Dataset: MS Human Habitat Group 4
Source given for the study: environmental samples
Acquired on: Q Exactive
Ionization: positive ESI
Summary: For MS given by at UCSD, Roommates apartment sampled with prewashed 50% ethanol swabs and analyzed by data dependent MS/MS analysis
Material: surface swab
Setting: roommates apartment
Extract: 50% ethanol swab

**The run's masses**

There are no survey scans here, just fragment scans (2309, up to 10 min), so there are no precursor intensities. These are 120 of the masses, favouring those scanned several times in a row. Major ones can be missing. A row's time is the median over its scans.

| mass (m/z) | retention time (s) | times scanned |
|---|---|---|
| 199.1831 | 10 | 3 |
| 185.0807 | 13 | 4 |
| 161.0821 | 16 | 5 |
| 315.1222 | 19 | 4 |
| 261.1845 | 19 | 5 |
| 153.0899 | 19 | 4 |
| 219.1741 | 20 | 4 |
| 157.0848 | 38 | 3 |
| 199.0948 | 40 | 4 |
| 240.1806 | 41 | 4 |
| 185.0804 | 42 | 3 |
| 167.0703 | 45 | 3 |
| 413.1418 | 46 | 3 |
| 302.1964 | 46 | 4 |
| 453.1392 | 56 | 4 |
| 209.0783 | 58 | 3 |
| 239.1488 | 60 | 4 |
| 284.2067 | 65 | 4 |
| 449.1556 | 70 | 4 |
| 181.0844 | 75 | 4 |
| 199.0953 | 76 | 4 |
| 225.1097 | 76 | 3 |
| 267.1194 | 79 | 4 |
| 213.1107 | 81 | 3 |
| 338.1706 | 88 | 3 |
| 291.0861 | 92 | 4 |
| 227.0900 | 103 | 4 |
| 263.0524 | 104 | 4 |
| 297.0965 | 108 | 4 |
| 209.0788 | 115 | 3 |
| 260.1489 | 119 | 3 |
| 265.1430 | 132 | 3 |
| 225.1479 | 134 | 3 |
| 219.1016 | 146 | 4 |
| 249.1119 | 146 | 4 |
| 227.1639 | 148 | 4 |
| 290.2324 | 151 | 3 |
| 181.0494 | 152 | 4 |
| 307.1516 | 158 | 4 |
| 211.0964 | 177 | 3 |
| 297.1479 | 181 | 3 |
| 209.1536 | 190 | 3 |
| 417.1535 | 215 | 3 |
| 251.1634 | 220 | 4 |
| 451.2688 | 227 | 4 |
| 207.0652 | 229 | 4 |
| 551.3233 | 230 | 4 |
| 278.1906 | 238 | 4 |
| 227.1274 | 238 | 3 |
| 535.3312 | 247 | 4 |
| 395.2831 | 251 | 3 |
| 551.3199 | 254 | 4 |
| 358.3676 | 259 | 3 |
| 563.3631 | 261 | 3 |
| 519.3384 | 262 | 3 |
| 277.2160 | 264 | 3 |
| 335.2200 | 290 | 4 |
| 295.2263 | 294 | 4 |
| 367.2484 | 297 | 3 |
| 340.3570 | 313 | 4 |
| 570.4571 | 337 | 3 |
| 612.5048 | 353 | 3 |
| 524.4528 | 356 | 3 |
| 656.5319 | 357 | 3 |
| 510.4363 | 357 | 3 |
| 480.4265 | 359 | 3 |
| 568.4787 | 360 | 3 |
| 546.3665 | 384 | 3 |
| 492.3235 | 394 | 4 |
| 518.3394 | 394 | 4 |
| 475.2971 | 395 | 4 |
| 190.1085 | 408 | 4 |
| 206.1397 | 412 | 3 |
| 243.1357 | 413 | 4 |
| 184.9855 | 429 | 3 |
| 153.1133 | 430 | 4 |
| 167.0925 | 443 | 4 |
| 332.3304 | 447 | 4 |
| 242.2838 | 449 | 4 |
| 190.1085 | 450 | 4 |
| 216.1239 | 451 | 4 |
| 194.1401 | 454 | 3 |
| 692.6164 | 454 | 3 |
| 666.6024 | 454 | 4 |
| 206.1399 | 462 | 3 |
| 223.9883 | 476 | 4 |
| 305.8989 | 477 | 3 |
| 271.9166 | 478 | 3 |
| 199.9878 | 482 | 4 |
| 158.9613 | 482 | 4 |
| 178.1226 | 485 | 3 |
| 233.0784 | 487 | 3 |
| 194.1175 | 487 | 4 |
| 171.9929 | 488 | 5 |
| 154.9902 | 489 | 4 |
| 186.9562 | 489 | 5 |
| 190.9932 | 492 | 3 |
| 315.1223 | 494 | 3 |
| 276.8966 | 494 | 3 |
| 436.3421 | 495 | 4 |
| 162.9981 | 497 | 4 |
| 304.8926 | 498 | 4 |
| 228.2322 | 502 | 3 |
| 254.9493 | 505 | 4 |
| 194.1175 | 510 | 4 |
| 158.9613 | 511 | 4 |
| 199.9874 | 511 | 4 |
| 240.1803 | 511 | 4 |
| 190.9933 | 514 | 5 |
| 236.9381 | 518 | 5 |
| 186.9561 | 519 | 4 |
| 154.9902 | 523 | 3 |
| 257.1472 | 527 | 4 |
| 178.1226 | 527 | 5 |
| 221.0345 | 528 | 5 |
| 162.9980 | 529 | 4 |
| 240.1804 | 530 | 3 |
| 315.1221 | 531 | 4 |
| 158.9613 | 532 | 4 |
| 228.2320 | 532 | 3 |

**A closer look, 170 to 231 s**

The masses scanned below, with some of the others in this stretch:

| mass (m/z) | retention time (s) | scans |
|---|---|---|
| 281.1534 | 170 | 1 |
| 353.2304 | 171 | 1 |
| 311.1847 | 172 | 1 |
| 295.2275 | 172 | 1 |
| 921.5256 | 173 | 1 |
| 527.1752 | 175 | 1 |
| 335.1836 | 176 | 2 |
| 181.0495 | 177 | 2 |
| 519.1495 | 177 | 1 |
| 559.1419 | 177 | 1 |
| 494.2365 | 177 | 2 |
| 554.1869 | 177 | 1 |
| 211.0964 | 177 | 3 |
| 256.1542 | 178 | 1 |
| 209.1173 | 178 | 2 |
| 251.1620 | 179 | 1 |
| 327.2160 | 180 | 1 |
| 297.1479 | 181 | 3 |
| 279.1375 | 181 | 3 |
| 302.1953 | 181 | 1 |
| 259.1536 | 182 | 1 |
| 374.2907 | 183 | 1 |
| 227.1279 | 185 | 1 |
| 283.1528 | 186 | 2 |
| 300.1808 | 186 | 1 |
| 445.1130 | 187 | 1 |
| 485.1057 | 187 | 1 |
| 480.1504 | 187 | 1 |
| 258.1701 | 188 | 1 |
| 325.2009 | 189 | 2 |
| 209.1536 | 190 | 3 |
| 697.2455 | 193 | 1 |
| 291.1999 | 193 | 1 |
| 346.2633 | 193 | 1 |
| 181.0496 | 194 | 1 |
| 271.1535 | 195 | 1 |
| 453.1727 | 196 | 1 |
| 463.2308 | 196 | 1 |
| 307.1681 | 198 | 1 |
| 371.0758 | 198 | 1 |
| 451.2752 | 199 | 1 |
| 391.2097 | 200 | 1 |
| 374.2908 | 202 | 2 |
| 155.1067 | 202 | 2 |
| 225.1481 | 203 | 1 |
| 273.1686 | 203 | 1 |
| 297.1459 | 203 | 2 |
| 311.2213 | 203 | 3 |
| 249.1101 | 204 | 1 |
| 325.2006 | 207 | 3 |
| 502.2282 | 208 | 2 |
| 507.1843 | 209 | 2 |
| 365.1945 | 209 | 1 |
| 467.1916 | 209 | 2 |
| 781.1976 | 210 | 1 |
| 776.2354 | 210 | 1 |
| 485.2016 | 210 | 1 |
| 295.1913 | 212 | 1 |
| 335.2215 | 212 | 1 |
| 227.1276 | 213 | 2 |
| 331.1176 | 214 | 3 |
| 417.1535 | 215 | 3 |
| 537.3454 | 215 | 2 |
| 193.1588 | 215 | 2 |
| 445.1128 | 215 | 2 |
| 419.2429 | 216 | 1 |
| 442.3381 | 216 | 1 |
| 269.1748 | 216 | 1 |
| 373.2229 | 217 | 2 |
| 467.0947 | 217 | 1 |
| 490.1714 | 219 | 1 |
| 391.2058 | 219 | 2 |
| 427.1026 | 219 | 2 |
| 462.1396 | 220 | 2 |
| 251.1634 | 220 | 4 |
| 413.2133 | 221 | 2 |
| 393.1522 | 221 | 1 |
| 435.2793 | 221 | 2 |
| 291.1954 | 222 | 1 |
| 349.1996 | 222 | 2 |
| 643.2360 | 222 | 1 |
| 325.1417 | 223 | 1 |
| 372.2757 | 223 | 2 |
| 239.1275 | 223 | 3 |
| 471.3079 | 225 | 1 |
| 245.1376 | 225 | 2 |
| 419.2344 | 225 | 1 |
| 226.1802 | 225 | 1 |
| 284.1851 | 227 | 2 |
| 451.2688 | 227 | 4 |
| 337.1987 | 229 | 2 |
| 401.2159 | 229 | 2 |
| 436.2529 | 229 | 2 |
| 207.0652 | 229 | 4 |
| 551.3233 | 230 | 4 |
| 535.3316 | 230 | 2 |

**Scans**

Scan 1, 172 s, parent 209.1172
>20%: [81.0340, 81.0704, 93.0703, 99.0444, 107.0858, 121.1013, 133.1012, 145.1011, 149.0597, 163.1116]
Composition C12H17O3+; not identified further.
Peak formulas, by exact mass: 81.0340: C5H5O+ | 81.0704: C6H9+ | 93.0703: C7H9+ | 99.0444: C5H7O2+ | 107.0858: C8H11+ | 121.1013: C9H13+ loss of C3H4O3 | 133.1012: C10H13+ loss of C2H4O3 | 145.1011: C11H13+ loss of CH2O2 + H2O | 149.0597: C9H9O2+ loss of C3H8O | 163.1116: C11H15O+ loss of CH2O2

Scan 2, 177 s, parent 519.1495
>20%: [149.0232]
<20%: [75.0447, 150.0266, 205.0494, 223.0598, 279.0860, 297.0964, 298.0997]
Tentative composition C25H27O12+.
Peak formulas, by exact mass: 75.0447: C3H7O2+ | 149.0232: C8H5O3+ | 205.0494: C11H9O4+ | 223.0598: C11H11O5+ | 279.0860: C14H15O6+ | 297.0964: C14H17O7+

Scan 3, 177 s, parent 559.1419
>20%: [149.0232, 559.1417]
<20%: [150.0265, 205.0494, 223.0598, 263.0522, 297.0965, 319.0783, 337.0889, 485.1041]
Likely formula C25H28O13 ([M+Na]+, ion C25H28NaO13+). Likely class: Carboxylic acids and derivatives.
Possible structures for C25H28O13 [M+Na]+ (probability): O=C(OCC(O)CO)c1ccccc1C(=O)OCC(O)COC(=O)c1ccccc1C(=O)OCC(O)CO (in silico) 11% | not listed 89%
Peak formulas, by exact mass: 149.0232: C8H5O3+ | 205.0494: C11H9O4+ | 223.0598: C11H11O5+ | 263.0522: C11H12NaO6+ | 297.0965: C14H17O7+ | 319.0783: C14H16NaO7+ | 337.0889: C14H18NaO8+ | 485.1041: C22H22NaO11+ loss of C3H6O2 | 559.1417: precursor

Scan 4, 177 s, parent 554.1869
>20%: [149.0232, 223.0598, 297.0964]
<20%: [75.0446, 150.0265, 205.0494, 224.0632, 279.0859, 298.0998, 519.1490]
Comes out with scan 3, and together they fit one molecule, C25H28O13, as [M+Na]+ there and [M+NH4]+ here. The ion is then C25H32NO13+.
Peak formulas, by exact mass: 75.0446: C3H7O2+ | 149.0232: C8H5O3+ | 205.0494: C11H9O4+ | 223.0598: C11H11O5+ | 279.0859: C14H15O6+ | 297.0964: C14H17O7+ | 519.1490: C25H27O12+ loss of H2O + NH3

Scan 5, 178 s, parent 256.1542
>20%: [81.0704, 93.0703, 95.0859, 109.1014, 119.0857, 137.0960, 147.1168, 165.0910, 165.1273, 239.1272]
Composition C13H22NO4+; not identified further.
Peak formulas, by exact mass: 81.0704: C6H9+ | 93.0703: C7H9+ | 95.0859: C7H11+ | 109.1014: C8H13+ | 119.0857: C9H11+ | 137.0960: C9H13O+ | 147.1168: C11H15+ | 165.0910: C10H13O2+ loss of C3H9NO2 | 165.1273: C11H17O+ loss of C2H5NO3 | 239.1272: C13H19O4+ loss of NH3

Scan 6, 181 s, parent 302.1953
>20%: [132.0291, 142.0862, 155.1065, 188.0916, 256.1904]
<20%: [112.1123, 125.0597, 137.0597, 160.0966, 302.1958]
Likely formula C15H27NO5 ([M+H]+, ion C15H28NO5+). Likely class: Carboxylic acids and derivatives.
Peak formulas, by exact mass: 112.1123: C7H14N+ | 125.0597: C7H9O2+ | 132.0291: C4H6NO4+ | 137.0597: C8H9O2+ | 142.0862: C7H12NO2+ | 155.1065: C9H15O2+ | 160.0966: C7H14NO3+ | 188.0916: C8H14NO4+ | 256.1904: C14H26NO3+ loss of CH2O2 | 302.1958: precursor

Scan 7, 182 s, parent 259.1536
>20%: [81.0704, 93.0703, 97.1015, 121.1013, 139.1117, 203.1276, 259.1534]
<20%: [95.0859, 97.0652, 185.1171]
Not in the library, but it fragments like 10-Methoxy-10-oxodecanoic acid (COC(=O)CCCCCCCCC(=O)O) offset by +42.0106 = +C2H2O. So [M+H]+ of C13H22O5. Treat the relationship as a lead only.
Peak formulas, by exact mass: 81.0704: C6H9+ | 93.0703: C7H9+ | 95.0859: C7H11+ | 97.0652: C6H9O+ | 97.1015: C7H13+ | 121.1013: C9H13+ | 139.1117: C9H15O+ | 185.1171: C10H17O3+ loss of C3H6O2 | 203.1276: C10H19O4+ loss of C3H4O | 259.1534: precursor

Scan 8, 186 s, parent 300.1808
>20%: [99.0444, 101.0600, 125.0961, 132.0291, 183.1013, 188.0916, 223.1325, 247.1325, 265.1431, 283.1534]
Composition C15H26NO5+; not identified further.
Peak formulas, by exact mass: 99.0444: C5H7O2+ | 101.0600: C5H9O2+ | 183.1013: C10H15O3+ | 188.0916: C8H14NO4+ | 223.1325: C13H19O3+ loss of C2H7NO2 | 247.1325: C15H19O3+ loss of 2 H2O + NH3 | 265.1431: C15H21O4+ loss of H2O + NH3 | 283.1534: C15H23O5+ loss of NH3

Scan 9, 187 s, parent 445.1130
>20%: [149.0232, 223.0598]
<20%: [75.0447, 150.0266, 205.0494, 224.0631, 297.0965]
Tentative composition C22H21O10+.
Peak formulas, by exact mass: 149.0232: C8H5O3+ | 205.0494: C11H9O4+ | 223.0598: C11H11O5+ | 297.0965: C14H17O7+

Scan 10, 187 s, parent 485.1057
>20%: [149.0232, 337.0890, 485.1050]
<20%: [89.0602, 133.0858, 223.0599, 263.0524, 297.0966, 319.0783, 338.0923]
Tentative composition C22H22NaO11+.
Peak formulas, by exact mass: 89.0602: C4H9O2+ | 133.0858: C6H13O3+ | 149.0232: C8H5O3+ | 223.0599: C11H11O5+ | 263.0524: C11H12NaO6+ | 337.0890: C14H18NaO8+ | 485.1050: precursor

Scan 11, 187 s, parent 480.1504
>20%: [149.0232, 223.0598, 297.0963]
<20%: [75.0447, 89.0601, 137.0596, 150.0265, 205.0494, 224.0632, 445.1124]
Likely formula C22H22O11 ([M+NH4]+, ion C22H26NO11+).
Possible structures for C22H22O11 [M+NH4]+ (probability): O=C(O)c1ccccc1C(=O)OCC(O)COC(=O)c1ccccc1C(=O)OCC(O)CO 24% | not listed 76%
Peak formulas, by exact mass: 75.0447: C3H7O2+ | 89.0601: C4H9O2+ | 137.0596: C8H9O2+ | 149.0232: C8H5O3+ | 205.0494: C11H9O4+ | 223.0598: C11H11O5+ | 297.0963: C14H17O7+ | 445.1124: C22H21O10+ loss of H2O + NH3

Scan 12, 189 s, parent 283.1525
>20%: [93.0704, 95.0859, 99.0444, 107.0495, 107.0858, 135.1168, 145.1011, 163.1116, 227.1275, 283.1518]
Likely formula C15H22O5 ([M+H]+, ion C15H23O5+).
Peak formulas, by exact mass: 93.0704: C7H9+ | 95.0859: C7H11+ | 99.0444: C5H7O2+ | 107.0495: C7H7O+ | 107.0858: C8H11+ | 135.1168: C10H15+ | 145.1011: C11H13+ | 163.1116: C11H15O+ | 227.1275: C12H19O4+ loss of C3H4O | 283.1518: precursor

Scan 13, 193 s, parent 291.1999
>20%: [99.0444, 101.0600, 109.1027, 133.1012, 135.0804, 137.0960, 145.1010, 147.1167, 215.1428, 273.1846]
By mass alone: 101.0600 C5H9O2+.

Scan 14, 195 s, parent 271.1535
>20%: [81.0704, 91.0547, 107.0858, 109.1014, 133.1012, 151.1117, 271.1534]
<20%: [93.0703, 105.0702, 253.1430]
Composition C14H23O5+; not identified further.
Peak formulas, by exact mass: 81.0704: C6H9+ | 91.0547: C7H7+ | 93.0703: C7H9+ | 105.0702: C8H9+ | 107.0858: C8H11+ | 109.1014: C8H13+ | 133.1012: C10H13+ | 151.1117: C10H15O+ | 253.1430: C14H21O4+ loss of H2O | 271.1534: precursor

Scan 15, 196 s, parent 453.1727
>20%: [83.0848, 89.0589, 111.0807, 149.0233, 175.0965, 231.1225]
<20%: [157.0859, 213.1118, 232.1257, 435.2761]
By mass alone: 157.0859 C8H13O3+, 111.0807 C7H11O+. Candidate ion formulas, none certain: C20H30NaO10+, score 0.22.

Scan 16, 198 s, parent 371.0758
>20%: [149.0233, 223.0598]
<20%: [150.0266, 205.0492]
Tentative composition C19H15O8+.
Peak formulas, by exact mass: 149.0233: C8H5O3+ | 205.0492: C11H9O4+ | 223.0598: C11H11O5+

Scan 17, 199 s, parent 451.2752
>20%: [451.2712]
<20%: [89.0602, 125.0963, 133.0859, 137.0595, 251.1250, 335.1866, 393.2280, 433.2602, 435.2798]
By mass alone: 133.0859 C6H13O3+, 89.0602 C4H9O2+. Possible markers: 133.0859 (polyethylene glycol unit), 89.0602 (polyethylene glycol unit).

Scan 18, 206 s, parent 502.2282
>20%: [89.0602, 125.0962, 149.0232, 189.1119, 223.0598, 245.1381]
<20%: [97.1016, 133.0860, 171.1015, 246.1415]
Likely formula C23H32O11 ([M+NH4]+, ion C23H36NO11+).
Peak formulas, by exact mass: 89.0602: C4H9O2+ | 97.1016: C7H13+ | 133.0860: C6H13O3+ | 149.0232: C8H5O3+ | 171.1015: C9H15O3+ | 189.1119: C9H17O4+ | 223.0598: C11H11O5+ | 245.1381: C12H21O5+

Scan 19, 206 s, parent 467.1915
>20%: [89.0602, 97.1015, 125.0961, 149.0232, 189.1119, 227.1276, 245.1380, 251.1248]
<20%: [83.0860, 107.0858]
Appears at about the same time as scan 18, and the two masses fit one molecule, C23H32O11, as [M+NH4]+ there and [M+H-H2O]+ here. So this ion is probably C23H31O10+.
Peak formulas, by exact mass: 83.0860: C6H11+ | 89.0602: C4H9O2+ | 97.1015: C7H13+ | 107.0858: C8H11+ | 149.0232: C8H5O3+ | 189.1119: C9H17O4+ | 227.1276: C12H19O4+ | 245.1380: C12H21O5+

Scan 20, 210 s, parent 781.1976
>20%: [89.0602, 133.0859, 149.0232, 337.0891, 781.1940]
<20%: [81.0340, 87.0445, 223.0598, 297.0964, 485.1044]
By mass alone: 133.0859 C6H13O3+, 89.0602 C4H9O2+, 87.0445 C4H7O2+, 81.0340 C5H5O+. Possible markers: 133.0859 (polyethylene glycol unit), 89.0602 (polyethylene glycol unit).

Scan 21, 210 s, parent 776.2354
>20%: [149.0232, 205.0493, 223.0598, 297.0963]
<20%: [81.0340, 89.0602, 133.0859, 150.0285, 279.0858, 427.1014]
By mass alone: 133.0859 C6H13O3+, 89.0602 C4H9O2+, 81.0340 C5H5O+. Possible markers: 89.0602 (polyethylene glycol unit).

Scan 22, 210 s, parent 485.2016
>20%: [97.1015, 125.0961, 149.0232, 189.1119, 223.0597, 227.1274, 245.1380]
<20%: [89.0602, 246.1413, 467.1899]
Elutes with scan 18, and the two masses fit one molecule, C23H32O11, as [M+NH4]+ there and [M+H]+ here. That would make the ion C23H33O11+.
Peak formulas, by exact mass: 89.0602: C4H9O2+ | 97.1015: C7H13+ | 149.0232: C8H5O3+ | 189.1119: C9H17O4+ | 223.0597: C11H11O5+ | 227.1274: C12H19O4+ | 245.1380: C12H21O5+ | 467.1899: C23H31O10+ loss of H2O

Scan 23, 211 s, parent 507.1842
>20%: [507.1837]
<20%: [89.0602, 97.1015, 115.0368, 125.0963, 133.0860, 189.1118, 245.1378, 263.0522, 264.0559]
Elutes with scan 18, and together they fit one molecule, C23H32O11, as [M+NH4]+ there and [M+Na]+ here. That would make the ion C23H32NaO11+.
Peak formulas, by exact mass: 89.0602: C4H9O2+ | 97.1015: C7H13+ | 115.0368: C3H8NaO3+ | 133.0860: C6H13O3+ | 189.1118: C9H17O4+ | 245.1378: C12H21O5+ | 263.0522: C11H12NaO6+ | 507.1837: precursor

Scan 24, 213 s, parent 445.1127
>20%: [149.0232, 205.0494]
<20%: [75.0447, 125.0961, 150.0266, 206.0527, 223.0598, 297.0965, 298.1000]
Tentative composition C22H21O10+.
Peak formulas, by exact mass: 75.0447: C3H7O2+ | 149.0232: C8H5O3+ | 205.0494: C11H9O4+ | 223.0598: C11H11O5+ | 297.0965: C14H17O7+

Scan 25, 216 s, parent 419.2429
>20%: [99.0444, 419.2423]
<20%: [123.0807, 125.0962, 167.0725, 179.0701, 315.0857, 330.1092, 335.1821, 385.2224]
Tentative composition C24H35O6+.
Peak formulas, by exact mass: 99.0444: C5H7O2+ | 179.0701: C10H11O3+ | 419.2423: precursor

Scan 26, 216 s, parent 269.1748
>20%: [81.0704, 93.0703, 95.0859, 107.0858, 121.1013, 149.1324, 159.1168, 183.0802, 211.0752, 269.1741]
Composition C15H25O4+; not identified further.
Peak formulas, by exact mass: 81.0704: C6H9+ | 93.0703: C7H9+ | 95.0859: C7H11+ | 107.0858: C8H11+ | 121.1013: C9H13+ | 149.1324: C11H17+ | 159.1168: C12H15+ | 269.1741: precursor

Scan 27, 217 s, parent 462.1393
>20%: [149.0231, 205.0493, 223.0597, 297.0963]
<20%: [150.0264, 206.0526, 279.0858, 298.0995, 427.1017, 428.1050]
Likely formula C22H20O10 ([M+NH4]+, ion C22H24NO10+).
Peak formulas, by exact mass: 149.0231: C8H5O3+ | 205.0493: C11H9O4+ | 223.0597: C11H11O5+ | 279.0858: C14H15O6+ | 297.0963: C14H17O7+ | 427.1017: C22H19O9+ loss of H2O + NH3

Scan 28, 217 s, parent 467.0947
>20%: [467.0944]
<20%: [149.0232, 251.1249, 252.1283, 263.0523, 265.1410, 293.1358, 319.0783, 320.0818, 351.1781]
Elutes with scan 27, and the two masses fit one molecule, C22H20O10, as [M+NH4]+ there and [M+Na]+ here. So this ion is probably C22H20NaO10+.

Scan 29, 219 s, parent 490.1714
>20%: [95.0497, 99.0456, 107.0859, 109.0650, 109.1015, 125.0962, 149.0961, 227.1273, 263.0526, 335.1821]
By mass alone: 149.0961 C10H13O+, 109.1015 C8H13+, 109.0650 C7H9O+, 107.0859 C8H11+, 95.0497 C6H7O+. Candidate ion formulas, none certain: C16H34N3O10P2+, score 0.31.

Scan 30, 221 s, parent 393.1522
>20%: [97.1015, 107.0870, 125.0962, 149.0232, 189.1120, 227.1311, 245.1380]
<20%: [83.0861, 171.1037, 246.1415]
By mass alone: 97.1015 C7H13+, 83.0861 C6H11+.

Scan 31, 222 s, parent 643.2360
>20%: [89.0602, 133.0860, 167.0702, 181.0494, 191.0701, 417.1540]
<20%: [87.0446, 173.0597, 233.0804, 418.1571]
Likely formula C33H38O13 ([M+H]+, ion C33H39O13+).
Peak formulas, by exact mass: 87.0446: C4H7O2+ | 89.0602: C4H9O2+ | 133.0860: C6H13O3+ | 167.0702: C9H11O3+ | 173.0597: C11H9O2+ | 181.0494: C9H9O4+ | 191.0701: C11H11O3+ | 233.0804: C13H13O4+ | 417.1540: C22H25O8+

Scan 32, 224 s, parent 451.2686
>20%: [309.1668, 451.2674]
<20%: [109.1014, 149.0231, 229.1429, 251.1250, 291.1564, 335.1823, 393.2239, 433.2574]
By mass alone: 109.1014 C8H13+.

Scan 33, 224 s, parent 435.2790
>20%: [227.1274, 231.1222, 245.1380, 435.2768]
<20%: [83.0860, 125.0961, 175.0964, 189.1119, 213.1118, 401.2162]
By mass alone: 83.0860 C6H11+. Candidate ion formulas, none certain: C22H43O6S+, score 0.11.

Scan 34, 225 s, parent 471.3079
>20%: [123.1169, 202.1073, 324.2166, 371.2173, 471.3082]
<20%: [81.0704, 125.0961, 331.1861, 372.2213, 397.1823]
Tentative composition C24H43N2O7+. A better scan would help confirm this.
Peak formulas, by exact mass: 81.0704: C6H9+ | 123.1169: C9H15+ | 202.1073: C9H16NO4+ | 324.2166: C18H30NO4+ | 331.1861: C15H27N2O6+ | 371.2173: C18H31N2O6+ | 471.3082: precursor

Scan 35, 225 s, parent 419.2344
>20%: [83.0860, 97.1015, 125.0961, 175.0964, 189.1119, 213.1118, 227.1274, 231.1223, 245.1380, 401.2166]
By mass alone: 97.1015 C7H13+, 83.0860 C6H11+.

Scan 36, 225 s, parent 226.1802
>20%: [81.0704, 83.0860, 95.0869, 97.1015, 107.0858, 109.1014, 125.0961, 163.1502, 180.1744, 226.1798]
Composition C13H24NO2+; not identified further.
Peak formulas, by exact mass: 81.0704: C6H9+ | 83.0860: C6H11+ | 97.1015: C7H13+ | 107.0858: C8H11+ | 109.1014: C8H13+ | 180.1744: C12H22N+ loss of CH2O2 | 226.1798: precursor

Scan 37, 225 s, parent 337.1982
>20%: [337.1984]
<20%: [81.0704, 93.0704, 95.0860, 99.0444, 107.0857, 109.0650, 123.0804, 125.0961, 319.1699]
By mass alone: 109.0650 C7H9O+, 107.0857 C8H11+, 99.0444 C5H7O2+, 95.0860 C7H11+, 93.0704 C7H9+, 81.0704 C6H9+.

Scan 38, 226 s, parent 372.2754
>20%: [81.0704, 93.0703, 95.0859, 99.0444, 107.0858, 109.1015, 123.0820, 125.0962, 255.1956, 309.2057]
Tentative composition C20H38NO5+.
Peak formulas, by exact mass: 81.0704: C6H9+ | 93.0703: C7H9+ | 95.0859: C7H11+ | 99.0444: C5H7O2+ | 107.0858: C8H11+ | 109.1015: C8H13+ | 255.1956: C15H27O3+ | 309.2057: C18H29O4+

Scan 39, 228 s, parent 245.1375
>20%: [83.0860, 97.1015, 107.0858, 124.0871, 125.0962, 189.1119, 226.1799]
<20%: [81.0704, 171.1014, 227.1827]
Mass differences fit C6H10O5 to 83.0860. Candidate ion formulas, none certain: C12H21O5+, score 0.80. Top candidate: [M+H]+ of C12H20O5. Under C12H21O5+: fragment formulas: 189.1119 C9H17O4+, 171.1014 C9H15O3+, 107.0858 C8H11+, 97.1015 C7H13+, 83.0860 C6H11+, 81.0704 C6H9+. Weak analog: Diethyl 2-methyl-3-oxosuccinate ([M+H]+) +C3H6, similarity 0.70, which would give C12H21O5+.

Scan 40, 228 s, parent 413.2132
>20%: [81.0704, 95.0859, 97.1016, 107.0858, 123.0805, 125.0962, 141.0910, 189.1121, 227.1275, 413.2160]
By mass alone: 141.0910 C8H13O2+, 107.0858 C8H11+, 97.1016 C7H13+, 95.0859 C7H11+, 81.0704 C6H9+. Candidate ion formulas, none certain: C16H33N2O10+, score 0.22.

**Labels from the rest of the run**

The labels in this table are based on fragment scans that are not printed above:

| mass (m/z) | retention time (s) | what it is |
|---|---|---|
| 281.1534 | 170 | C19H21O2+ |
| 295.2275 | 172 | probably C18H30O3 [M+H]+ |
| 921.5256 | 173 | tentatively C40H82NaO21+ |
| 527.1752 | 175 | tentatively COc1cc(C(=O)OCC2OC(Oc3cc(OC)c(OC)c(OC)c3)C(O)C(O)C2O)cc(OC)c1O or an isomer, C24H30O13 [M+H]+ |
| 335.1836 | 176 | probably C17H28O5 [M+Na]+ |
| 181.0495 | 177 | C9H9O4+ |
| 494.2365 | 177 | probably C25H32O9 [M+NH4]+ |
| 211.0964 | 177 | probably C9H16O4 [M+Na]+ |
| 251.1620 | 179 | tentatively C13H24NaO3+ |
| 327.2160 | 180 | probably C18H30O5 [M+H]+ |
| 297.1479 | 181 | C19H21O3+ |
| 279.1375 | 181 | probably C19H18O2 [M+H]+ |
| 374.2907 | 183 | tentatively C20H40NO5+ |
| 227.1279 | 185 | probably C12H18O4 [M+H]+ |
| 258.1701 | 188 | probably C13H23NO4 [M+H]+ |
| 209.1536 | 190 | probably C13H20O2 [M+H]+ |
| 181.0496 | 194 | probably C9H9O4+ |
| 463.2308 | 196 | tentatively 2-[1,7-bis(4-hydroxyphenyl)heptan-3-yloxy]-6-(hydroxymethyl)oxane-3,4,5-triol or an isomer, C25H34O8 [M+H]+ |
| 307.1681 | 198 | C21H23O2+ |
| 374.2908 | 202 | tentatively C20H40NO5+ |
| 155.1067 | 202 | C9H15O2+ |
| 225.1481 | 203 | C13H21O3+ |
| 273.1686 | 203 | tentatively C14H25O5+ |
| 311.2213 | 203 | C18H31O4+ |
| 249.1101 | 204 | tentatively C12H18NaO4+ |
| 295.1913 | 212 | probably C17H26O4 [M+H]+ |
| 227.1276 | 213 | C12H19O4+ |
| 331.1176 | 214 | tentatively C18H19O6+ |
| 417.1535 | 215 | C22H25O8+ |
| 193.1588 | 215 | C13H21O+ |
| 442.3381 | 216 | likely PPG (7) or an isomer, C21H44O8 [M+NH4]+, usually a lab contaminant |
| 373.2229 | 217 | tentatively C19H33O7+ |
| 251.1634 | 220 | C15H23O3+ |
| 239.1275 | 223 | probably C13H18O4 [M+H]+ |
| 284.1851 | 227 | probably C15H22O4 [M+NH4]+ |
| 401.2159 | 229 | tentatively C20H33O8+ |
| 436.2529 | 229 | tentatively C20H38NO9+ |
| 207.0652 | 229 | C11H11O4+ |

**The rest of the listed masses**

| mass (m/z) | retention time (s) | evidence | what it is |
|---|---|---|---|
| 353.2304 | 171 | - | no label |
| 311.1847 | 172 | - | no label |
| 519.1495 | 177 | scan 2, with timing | probably [M+H-H2O]+ of the molecule that gives 554.1869 (C25H28O13) |
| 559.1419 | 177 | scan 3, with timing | probably [M+Na]+ of the molecule that gives 554.1869 (C25H28O13) |
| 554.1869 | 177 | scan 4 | probably C25H28O13 [M+NH4]+ |
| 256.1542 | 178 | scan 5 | C13H22NO4+ |
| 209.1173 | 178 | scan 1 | C12H17O3+ |
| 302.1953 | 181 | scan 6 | probably C15H27NO5 [M+H]+ |
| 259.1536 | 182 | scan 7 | probably C13H22O5 [M+H]+ |
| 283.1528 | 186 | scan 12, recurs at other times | probably C15H22O5 [M+H]+ (perhaps background, or a peak's tail) |
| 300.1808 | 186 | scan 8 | C15H26NO5+ |
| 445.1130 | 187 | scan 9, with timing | probably [M+H-H2O]+ of the molecule that gives 480.1504 (C22H22O11) |
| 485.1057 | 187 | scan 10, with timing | probably [M+Na]+ of the molecule that gives 480.1504 (C22H22O11) |
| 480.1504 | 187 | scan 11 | probably C22H22O11 [M+NH4]+ |
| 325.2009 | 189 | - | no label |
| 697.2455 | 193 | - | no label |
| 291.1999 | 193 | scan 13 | no label |
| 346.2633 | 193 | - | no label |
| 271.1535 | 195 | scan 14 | C14H23O5+ |
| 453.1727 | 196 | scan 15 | no label |
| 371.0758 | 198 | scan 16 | tentatively C19H15O8+ |
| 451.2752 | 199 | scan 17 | no label |
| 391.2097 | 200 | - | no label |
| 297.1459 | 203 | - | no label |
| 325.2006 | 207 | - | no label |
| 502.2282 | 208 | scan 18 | probably C23H32O11 [M+NH4]+ |
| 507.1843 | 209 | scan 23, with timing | probably [M+Na]+ of the molecule that gives 502.2282 (C23H32O11) |
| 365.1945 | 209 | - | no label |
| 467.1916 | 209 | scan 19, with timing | probably [M+H-H2O]+ of the molecule that gives 502.2282 (C23H32O11) |
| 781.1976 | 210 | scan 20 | no label |
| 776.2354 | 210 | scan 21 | no label |
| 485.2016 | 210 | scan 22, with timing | probably [M+H]+ of the molecule that gives 502.2282 (C23H32O11) |
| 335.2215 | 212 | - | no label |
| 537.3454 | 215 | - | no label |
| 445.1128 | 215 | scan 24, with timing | probably [M+H]+ of the molecule that gives 462.1396 (C22H20O10) |
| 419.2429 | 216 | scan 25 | tentatively C24H35O6+ |
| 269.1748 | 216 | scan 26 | C15H25O4+ |
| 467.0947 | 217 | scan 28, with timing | probably [M+Na]+ of the molecule that gives 462.1396 (C22H20O10) |
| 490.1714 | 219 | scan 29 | no label |
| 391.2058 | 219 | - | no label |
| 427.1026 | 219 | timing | probably [M+H-H2O]+ of the molecule that gives 462.1396 (C22H20O10) |
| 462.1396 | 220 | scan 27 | probably C22H20O10 [M+NH4]+ |
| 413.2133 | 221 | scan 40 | no label |
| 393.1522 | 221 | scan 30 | no label |
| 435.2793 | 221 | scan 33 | no label |
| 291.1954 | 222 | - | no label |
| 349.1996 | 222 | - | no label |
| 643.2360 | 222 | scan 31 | probably C33H38O13 [M+H]+ |
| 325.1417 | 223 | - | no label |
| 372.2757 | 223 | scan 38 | tentatively C20H38NO5+ |
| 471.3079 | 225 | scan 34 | tentatively C24H43N2O7+ |
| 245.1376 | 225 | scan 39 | no label |
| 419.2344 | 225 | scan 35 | no label |
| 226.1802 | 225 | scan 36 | C13H24NO2+ |
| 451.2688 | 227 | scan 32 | no label |
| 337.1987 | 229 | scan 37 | no label |
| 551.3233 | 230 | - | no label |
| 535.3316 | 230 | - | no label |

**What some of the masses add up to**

- At 177 s, 3 masses probably come from one molecule, C25H28O13: 554.1869 [M+NH4]+, 559.1419 [M+Na]+ and 519.1495 [M+H-H2O]+.
- At 187 s, 3 masses probably come from one molecule, C22H22O11: 480.1504 [M+NH4]+, 485.1057 [M+Na]+ and 445.1130 [M+H-H2O]+.
- At 208 s, 4 masses probably come from one molecule, C23H32O11: 502.2282 [M+NH4]+, 485.2016 [M+H]+, 507.1843 [M+Na]+ and 467.1916 [M+H-H2O]+.
- At 220 s, 4 masses probably come from one molecule, C22H20O10: 462.1396 [M+NH4]+, 445.1128 [M+H]+, 467.0947 [M+Na]+ and 427.1026 [M+H-H2O]+.